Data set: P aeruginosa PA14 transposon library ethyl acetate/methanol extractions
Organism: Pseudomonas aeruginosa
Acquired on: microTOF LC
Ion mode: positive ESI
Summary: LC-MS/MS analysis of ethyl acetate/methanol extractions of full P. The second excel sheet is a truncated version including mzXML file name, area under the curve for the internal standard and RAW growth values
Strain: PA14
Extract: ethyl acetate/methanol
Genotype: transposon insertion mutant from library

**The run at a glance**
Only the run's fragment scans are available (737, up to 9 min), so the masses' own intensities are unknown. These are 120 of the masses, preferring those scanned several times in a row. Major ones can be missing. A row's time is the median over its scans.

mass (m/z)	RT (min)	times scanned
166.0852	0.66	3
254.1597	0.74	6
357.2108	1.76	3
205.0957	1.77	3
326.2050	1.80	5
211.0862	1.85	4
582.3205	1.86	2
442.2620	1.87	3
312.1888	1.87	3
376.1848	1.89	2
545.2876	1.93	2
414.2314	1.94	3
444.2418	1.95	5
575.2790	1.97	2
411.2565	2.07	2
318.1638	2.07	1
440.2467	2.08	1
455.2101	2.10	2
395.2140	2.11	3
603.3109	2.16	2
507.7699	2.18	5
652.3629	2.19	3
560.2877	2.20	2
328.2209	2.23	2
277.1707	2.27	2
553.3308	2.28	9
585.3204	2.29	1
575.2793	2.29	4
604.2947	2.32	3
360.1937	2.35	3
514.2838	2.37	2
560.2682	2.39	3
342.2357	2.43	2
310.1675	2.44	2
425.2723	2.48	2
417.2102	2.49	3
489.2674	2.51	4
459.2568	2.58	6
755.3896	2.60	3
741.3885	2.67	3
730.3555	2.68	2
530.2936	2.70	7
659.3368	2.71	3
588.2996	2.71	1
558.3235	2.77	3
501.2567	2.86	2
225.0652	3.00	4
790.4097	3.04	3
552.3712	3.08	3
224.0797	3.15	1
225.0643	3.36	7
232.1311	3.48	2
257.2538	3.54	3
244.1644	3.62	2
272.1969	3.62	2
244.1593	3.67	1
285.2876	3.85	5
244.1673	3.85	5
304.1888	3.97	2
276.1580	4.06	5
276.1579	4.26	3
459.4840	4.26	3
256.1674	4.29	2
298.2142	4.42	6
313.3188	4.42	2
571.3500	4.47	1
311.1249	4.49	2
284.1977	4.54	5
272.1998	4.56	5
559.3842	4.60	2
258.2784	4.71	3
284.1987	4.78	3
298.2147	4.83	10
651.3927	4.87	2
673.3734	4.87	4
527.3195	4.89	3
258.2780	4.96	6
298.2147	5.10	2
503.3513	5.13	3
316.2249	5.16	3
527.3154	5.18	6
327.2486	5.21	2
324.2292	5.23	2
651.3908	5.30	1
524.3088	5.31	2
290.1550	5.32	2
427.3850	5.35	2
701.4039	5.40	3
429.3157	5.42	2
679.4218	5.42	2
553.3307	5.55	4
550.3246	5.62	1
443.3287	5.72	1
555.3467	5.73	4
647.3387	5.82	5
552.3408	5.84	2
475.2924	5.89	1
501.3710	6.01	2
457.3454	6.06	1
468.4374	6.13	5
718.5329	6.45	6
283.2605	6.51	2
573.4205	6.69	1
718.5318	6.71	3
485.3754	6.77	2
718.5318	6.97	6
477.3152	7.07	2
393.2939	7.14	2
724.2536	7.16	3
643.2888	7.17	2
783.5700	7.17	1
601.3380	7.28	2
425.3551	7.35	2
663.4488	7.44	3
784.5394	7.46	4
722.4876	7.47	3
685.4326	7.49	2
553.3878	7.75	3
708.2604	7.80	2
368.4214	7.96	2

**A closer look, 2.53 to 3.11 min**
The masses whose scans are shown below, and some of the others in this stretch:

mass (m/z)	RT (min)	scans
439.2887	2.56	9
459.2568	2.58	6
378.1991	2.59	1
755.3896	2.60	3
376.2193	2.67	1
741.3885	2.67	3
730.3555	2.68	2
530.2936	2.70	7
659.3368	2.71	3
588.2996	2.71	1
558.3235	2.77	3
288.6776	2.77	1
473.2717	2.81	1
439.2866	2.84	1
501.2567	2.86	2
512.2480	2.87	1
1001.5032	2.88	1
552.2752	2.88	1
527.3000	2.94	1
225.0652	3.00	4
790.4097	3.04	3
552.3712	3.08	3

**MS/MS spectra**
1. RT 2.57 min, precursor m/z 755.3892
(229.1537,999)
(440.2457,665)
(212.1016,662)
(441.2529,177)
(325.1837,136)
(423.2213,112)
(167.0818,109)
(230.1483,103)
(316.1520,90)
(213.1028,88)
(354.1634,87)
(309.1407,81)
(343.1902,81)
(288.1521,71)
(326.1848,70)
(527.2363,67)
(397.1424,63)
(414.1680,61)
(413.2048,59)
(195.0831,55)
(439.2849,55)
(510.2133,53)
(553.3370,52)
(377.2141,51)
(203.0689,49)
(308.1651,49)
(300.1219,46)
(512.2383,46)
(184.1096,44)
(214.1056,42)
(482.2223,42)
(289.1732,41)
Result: Ion C33H55N8O12+, likely [M+H]+ of C33H54N8O12; structure open. Confidence 0.84.
Peaks: 512.2383: C22H34N5O9+; 230.1483: C10H20N3O3+; 167.0818: C8H11N2O2+

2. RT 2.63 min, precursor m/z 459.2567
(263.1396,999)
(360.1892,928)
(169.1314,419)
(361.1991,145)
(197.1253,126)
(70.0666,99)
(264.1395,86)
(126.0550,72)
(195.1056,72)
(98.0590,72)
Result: Ion C24H35N4O5+, likely [M+H]+ of C24H34N4O5; structure open. Confidence 0.96. Likely class: Polypeptides.
Peaks: 360.1892: C19H26N3O4+; 264.1395: C18H18NO+; 263.1396: C14H19N2O3+; 197.1253: C5H17N4O4+; 126.0550: C6H8NO2+; 98.0590: C5H8NO+; 70.0666: C4H8N+
Chance of each structure for C24H34N4O5 [M+H]+: CC(C)C(N)C(=O)N1CCCC1C(=O)N1CCCC1C(=O)NC(Cc1ccccc1)C(=O)O (in silico) 23%; other 77%

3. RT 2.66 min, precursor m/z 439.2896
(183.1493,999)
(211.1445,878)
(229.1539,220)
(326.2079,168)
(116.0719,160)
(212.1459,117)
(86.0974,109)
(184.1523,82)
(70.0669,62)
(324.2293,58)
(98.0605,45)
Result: Ion C22H39N4O5+, likely [M+H]+ of C22H38N4O5; structure open. Confidence 0.98. Likely class: Polypeptides.
Peaks: 324.2293: C17H30N3O3+; 229.1539: C11H21N2O3+; 211.1445: C11H19N2O2+; 183.1493: C10H19N2O+; 116.0719: C5H10NO2+; 98.0605: C5H8NO+; 86.0974: C5H12N+; 70.0669: C4H8N+
Chance of each structure for C22H38N4O5 [M+H]+: CC(C)CC(N)C(=O)N1CCCC1C(=O)NC(CC(C)C)C(=O)N1CCCC1C(=O)O (in silico) 7%; CCC(C)C(N)C(=O)N1CCCC1C(=O)NC(CC(C)C)C(=O)N1CCCC1C(=O)O (in silico) 4%; CCC(C)C(NC(=O)C1CCCN1C(=O)C(N)CC(C)C)C(=O)N1CCCC1C(=O)O (in silico) 3%; other 86%

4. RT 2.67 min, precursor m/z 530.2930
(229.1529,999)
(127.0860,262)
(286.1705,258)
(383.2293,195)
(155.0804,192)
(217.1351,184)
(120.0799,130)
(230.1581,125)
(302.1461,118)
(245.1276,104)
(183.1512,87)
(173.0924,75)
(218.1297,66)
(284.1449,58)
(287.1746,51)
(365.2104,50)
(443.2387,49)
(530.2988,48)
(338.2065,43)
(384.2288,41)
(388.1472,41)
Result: Ion C27H40N5O6+, likely [M+H]+ of C27H39N5O6; structure open. Confidence 0.95. Likely class: Polypeptides.
Peaks: 530.2988: C27H40N5O6+ precursor; 388.1472: C19H22N3O6+; 384.2288: C22H30N3O3+; 302.1461: C11H20N5O5+; 286.1705: C8H24N5O6+; 284.1449: C21H18N+; 245.1276: C14H17N2O2+; 229.1529: C11H21N2O3+; 218.1297: C12H16N3O+; 217.1351: C13H17N2O+; 183.1512: C10H19N2O+; 173.0924: C7H13N2O3+; 155.0804: C7H11N2O2+; 127.0860: C6H11N2O+; 120.0799: C8H10N+
Chance of each structure for C27H39N5O6 [M+H]+: CCC(C)C(NC(=O)C1CCCN1C(=O)CNC(=O)C1CCCN1C(=O)C(N)Cc1ccccc1)C(=O)O 38%; CC(C)CC(NC(=O)C1CCCN1C(=O)CNC(=O)C1CCCN1C(=O)C(N)Cc1ccccc1)C(=O)O (in silico) 12%; other 50%

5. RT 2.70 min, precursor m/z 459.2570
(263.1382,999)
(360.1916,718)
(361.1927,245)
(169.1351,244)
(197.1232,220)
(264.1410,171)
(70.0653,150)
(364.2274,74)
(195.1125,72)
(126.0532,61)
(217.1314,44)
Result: Ion C24H35N4O5+, likely [M+H]+ of C24H34N4O5; structure open. Confidence 0.96. Likely class: Polypeptides.
Peaks: 360.1916: C19H26N3O4+; 263.1382: C14H19N2O3+; 197.1232: C5H17N4O4+; 195.1125: C10H15N2O2+; 169.1351: C9H17N2O+; 70.0653: C4H8N+
Chance of each structure for C24H34N4O5 [M+H]+: CC(C)C(N)C(=O)N1CCCC1C(=O)N1CCCC1C(=O)NC(Cc1ccccc1)C(=O)O (in silico) 23%; other 77%

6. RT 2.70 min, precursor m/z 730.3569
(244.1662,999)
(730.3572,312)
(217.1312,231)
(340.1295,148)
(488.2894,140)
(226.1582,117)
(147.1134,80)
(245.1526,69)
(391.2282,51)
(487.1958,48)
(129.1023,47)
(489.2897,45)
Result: Ion C35H52N7O8S+, likely [M+H]+ of C35H51N7O8S; structure open. Confidence 0.96. Likely class: Polypeptides.
Peaks: 730.3572: C35H52N7O8S+ precursor; 244.1662: C11H22N3O3+; 226.1582: C16H20N+; 147.1134: C6H15N2O2+; 129.1023: C6H13N2O+
Chance of each structure for C35H51N7O8S [M+H]+: CSCCC(NC(=O)C1CCC(=O)N1)C(=O)N1CCCC1C(=O)NC(Cc1ccccc1)C(=O)N1CCCC1C(=O)NC(CCCCN)C(=O)O (in silico) 22%; other 78%

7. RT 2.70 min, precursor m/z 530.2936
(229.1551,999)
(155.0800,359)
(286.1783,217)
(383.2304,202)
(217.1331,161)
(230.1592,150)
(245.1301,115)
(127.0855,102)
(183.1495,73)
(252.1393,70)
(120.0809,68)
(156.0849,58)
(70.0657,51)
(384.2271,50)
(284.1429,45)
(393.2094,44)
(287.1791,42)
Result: Ion C27H40N5O6+, likely [M+H]+ of C27H39N5O6; structure open. Confidence 0.97. Likely class: Polypeptides.
Peaks: 284.1429: C21H18N+; 252.1393: C17H18NO+; 229.1551: C11H21N2O3+; 217.1331: C13H17N2O+; 183.1495: C10H19N2O+; 127.0855: C6H11N2O+; 120.0809: C8H10N+; 70.0657: C4H8N+
Chance of each structure for C27H39N5O6 [M+H]+: CCC(C)C(NC(=O)C1CCCN1C(=O)CNC(=O)C1CCCN1C(=O)C(N)Cc1ccccc1)C(=O)O 38%; CC(C)CC(NC(=O)C1CCCN1C(=O)CNC(=O)C1CCCN1C(=O)C(N)Cc1ccccc1)C(=O)O (in silico) 12%; other 50%

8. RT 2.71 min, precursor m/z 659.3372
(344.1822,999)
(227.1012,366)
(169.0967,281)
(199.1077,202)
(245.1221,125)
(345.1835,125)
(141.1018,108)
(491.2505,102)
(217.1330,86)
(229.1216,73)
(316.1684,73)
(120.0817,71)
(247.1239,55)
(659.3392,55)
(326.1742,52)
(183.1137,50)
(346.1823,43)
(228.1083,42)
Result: Ion C32H47N6O9+, likely [M+H]+ of C32H46N6O9; structure open. Confidence 0.98. Likely class: Carboxylic acids and derivatives.
Peaks: 659.3392: C32H47N6O9+ precursor; 247.1239: C17H15N2+; 217.1330: C13H17N2O+; 199.1077: C9H15N2O3+; 183.1137: C9H15N2O2+; 169.0967: C8H13N2O2+; 141.1018: C7H13N2O+; 120.0817: C8H10N+
Chance of each structure for C32H46N6O9 [M+H]+: CC(N)C(=O)N1CCCC1C(=O)NC(Cc1ccccc1)C(=O)N1CCCC1C(=O)NC(CCC(=O)O)C(=O)NC(C(=O)O)C(C)C (in silico) 22%; other 78%

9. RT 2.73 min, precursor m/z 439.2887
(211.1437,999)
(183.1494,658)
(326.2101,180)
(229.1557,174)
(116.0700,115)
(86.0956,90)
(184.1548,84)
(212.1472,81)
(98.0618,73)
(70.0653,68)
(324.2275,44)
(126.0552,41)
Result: Ion C22H39N4O5+, likely [M+H]+ of C22H38N4O5; structure open. Confidence 0.96. Likely class: Polypeptides.
Peaks: 324.2275: C17H30N3O3+; 229.1557: C11H21N2O3+; 211.1437: C11H19N2O2+; 183.1494: C10H19N2O+; 126.0552: C6H8NO2+; 116.0700: C5H10NO2+; 98.0618: C5H8NO+; 86.0956: C5H12N+; 70.0653: C4H8N+
Chance of each structure for C22H38N4O5 [M+H]+: CC(C)CC(N)C(=O)N1CCCC1C(=O)NC(CC(C)C)C(=O)N1CCCC1C(=O)O (in silico) 7%; CCC(C)C(N)C(=O)N1CCCC1C(=O)NC(CC(C)C)C(=O)N1CCCC1C(=O)O (in silico) 4%; CCC(C)C(NC(=O)C1CCCN1C(=O)C(N)CC(C)C)C(=O)N1CCCC1C(=O)O (in silico) 3%; other 86%

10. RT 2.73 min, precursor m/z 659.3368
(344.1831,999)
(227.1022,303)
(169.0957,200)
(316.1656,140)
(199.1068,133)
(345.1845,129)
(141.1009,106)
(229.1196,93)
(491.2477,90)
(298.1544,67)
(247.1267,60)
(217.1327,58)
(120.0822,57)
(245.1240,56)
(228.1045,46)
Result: Ion C32H47N6O9+, likely [M+H]+ of C32H46N6O9; structure open. Confidence 0.99. Likely class: Carboxylic acids and derivatives.
Peaks: 316.1656: C17H22N3O3+; 247.1267: C10H19N2O5+; 245.1240: C9H17N4O4+; 217.1327: C13H17N2O+; 199.1068: C9H15N2O3+; 120.0822: C8H10N+
Chance of each structure for C32H46N6O9 [M+H]+: CC(N)C(=O)N1CCCC1C(=O)NC(Cc1ccccc1)C(=O)N1CCCC1C(=O)NC(CCC(=O)O)C(=O)NC(C(=O)O)C(C)C (in silico) 23%; other 77%

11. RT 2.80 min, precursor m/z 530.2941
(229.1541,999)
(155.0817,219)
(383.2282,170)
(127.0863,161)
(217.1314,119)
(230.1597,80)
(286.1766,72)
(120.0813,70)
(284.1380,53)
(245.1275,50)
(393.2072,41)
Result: Ion C27H40N5O6+, likely [M+H]+ of C27H39N5O6; structure open. Confidence 0.97. Likely class: Polypeptides.
Peaks: 383.2282: C18H31N4O5+; 286.1766: C13H24N3O4+; 245.1275: C14H17N2O2+; 229.1541: C11H21N2O3+; 155.0817: C7H11N2O2+; 127.0863: C6H11N2O+; 120.0813: C8H10N+

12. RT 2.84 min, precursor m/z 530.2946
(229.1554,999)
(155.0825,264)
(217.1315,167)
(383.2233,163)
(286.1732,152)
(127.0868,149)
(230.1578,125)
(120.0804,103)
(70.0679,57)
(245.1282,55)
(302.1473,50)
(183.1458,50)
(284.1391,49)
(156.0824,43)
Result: Ion C27H40N5O6+, likely [M+H]+ of C27H39N5O6; structure open. Confidence 0.98. Likely class: Polypeptides.
Peaks: 284.1391: C16H18N3O2+; 245.1282: C14H17N2O2+; 229.1554: C11H21N2O3+; 156.0824: C11H10N+; 155.0825: C7H11N2O2+; 127.0868: C6H11N2O+; 120.0804: C8H10N+

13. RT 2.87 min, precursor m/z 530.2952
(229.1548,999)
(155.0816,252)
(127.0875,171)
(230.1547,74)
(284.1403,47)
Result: Ion C27H40N5O6+, likely [M+H]+ of C27H39N5O6; structure open. Confidence 0.99. Likely class: Polypeptides.
Peaks: 230.1547: C15H20NO+; 229.1548: C11H21N2O3+; 155.0816: C7H11N2O2+; 127.0875: C6H11N2O+
Chance of each structure for C27H39N5O6 [M+H]+: CCC(C)C(NC(=O)C1CCCN1C(=O)C(Cc1ccccc1)NC(=O)C1CCCN1C(=O)CN)C(=O)O 49%; CC(C)CC(NC(=O)C1CCCN1C(=O)C(Cc1ccccc1)NC(=O)C1CCCN1C(=O)CN)C(=O)O 21%; other 30%

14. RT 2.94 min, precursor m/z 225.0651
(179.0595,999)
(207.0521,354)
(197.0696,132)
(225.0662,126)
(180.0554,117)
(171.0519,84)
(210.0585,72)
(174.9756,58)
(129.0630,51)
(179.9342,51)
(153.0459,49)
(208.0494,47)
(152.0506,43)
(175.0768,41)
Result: phenazine-1-carboxylic acid, O=C(O)c1cccc2nc3ccccc3nc12; C13H8N2O2, [M+H]+. No standard was run. Confidence 0.95. Likely class: Diazanaphthalenes.
Peaks: 225.0662: C13H9N2O2+ precursor; 197.0696: C12H9N2O+; 179.0595: C12H7N2+; 152.0506: C11H6N+
Chance of each structure for C13H8N2O2 [M+H]+: phenazine-1-carboxylic acid, O=C(O)c1cccc2nc3ccccc3nc12 95%; other 5%

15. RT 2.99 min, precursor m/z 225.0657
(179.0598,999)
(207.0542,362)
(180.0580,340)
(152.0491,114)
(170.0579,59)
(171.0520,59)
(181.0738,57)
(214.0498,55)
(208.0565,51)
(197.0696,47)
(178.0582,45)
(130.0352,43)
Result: phenazine-1-carboxylic acid, O=C(O)c1cccc2nc3ccccc3nc12; C13H8N2O2, [M+H]+. No standard was run. Confidence 0.94. Likely class: Diazanaphthalenes.
Peaks: 207.0542: C13H7N2O+; 197.0696: C12H9N2O+; 181.0738: C12H9N2+; 179.0598: C12H7N2+; 152.0491: C11H6N+
Chance of each structure for C13H8N2O2 [M+H]+: phenazine-1-carboxylic acid, O=C(O)c1cccc2nc3ccccc3nc12 94%; other 6%

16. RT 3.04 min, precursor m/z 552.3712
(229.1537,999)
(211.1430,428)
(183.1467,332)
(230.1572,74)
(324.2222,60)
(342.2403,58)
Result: Ion C28H50N5O6+, likely [M+H]+ of C28H49N5O6; structure open. Confidence 0.94.
Peaks: 324.2222: C12H30N5O5+; 229.1537: C11H21N2O3+; 211.1430: C11H19N2O2+
Chance of each structure for C28H49N5O6 [M+H]+: CC(C)CC(N)C(=O)N1CCCC1C(=O)NC(CC(C)C)C(=O)N1CCCC1C(=O)NC(CC(C)C)C(=O)O 33%; CCC(C)C(N)C(=O)N1CCCC1C(=O)NC(C(=O)N1CCCC1C(=O)NC(C(=O)O)C(C)CC)C(C)CC (in silico) 10%; other 57%

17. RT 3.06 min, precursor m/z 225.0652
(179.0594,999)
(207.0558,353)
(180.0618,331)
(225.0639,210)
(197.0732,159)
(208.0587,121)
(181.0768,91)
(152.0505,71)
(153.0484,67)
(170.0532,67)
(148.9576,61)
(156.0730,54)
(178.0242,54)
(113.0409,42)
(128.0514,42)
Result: phenazine-1-carboxylic acid, O=C(O)c1cccc2nc3ccccc3nc12; C13H8N2O2, [M+H]+. No standard was run. Confidence 0.95. Likely class: Diazanaphthalenes.
Peaks: 225.0639: C13H9N2O2+ precursor; 207.0558: C13H7N2O+; 197.0732: C12H9N2O+; 181.0768: C12H9N2+; 179.0594: C12H7N2+; 152.0505: C11H6N+
Chance of each structure for C13H8N2O2 [M+H]+: phenazine-1-carboxylic acid, O=C(O)c1cccc2nc3ccccc3nc12 95%; other 5%

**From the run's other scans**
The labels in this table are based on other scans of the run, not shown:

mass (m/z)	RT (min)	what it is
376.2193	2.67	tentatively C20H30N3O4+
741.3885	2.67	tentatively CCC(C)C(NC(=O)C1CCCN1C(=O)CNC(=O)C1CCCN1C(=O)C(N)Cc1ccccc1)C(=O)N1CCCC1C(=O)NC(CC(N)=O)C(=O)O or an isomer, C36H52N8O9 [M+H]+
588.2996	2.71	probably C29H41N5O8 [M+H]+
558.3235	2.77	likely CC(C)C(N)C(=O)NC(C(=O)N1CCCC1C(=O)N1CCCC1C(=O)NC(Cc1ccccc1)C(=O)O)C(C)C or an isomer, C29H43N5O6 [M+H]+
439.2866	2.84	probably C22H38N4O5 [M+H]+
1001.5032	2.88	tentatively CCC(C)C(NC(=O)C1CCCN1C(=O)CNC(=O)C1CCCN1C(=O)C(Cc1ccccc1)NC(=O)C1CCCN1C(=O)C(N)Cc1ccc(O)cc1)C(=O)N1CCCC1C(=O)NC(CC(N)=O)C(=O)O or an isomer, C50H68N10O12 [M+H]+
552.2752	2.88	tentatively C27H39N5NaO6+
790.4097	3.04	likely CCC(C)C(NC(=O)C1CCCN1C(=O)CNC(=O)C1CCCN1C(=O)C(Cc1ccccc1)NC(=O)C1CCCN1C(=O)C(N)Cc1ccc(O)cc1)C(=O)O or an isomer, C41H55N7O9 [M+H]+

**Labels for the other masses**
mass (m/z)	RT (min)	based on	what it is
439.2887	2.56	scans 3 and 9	probably C22H38N4O5 [M+H]+
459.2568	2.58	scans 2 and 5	probably C24H34N4O5 [M+H]+
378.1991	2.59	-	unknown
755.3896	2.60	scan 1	probably C33H54N8O12 [M+H]+
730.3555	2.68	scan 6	probably C35H51N7O8S [M+H]+
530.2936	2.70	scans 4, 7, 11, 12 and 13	probably C27H39N5O6 [M+H]+
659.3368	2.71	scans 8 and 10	probably C32H46N6O9 [M+H]+
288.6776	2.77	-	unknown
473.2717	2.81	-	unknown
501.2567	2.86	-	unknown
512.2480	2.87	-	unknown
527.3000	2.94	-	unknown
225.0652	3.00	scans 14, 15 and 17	phenazine-1-carboxylic acid, C13H8N2O2 [M+H]+
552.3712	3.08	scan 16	probably C28H49N5O6 [M+H]+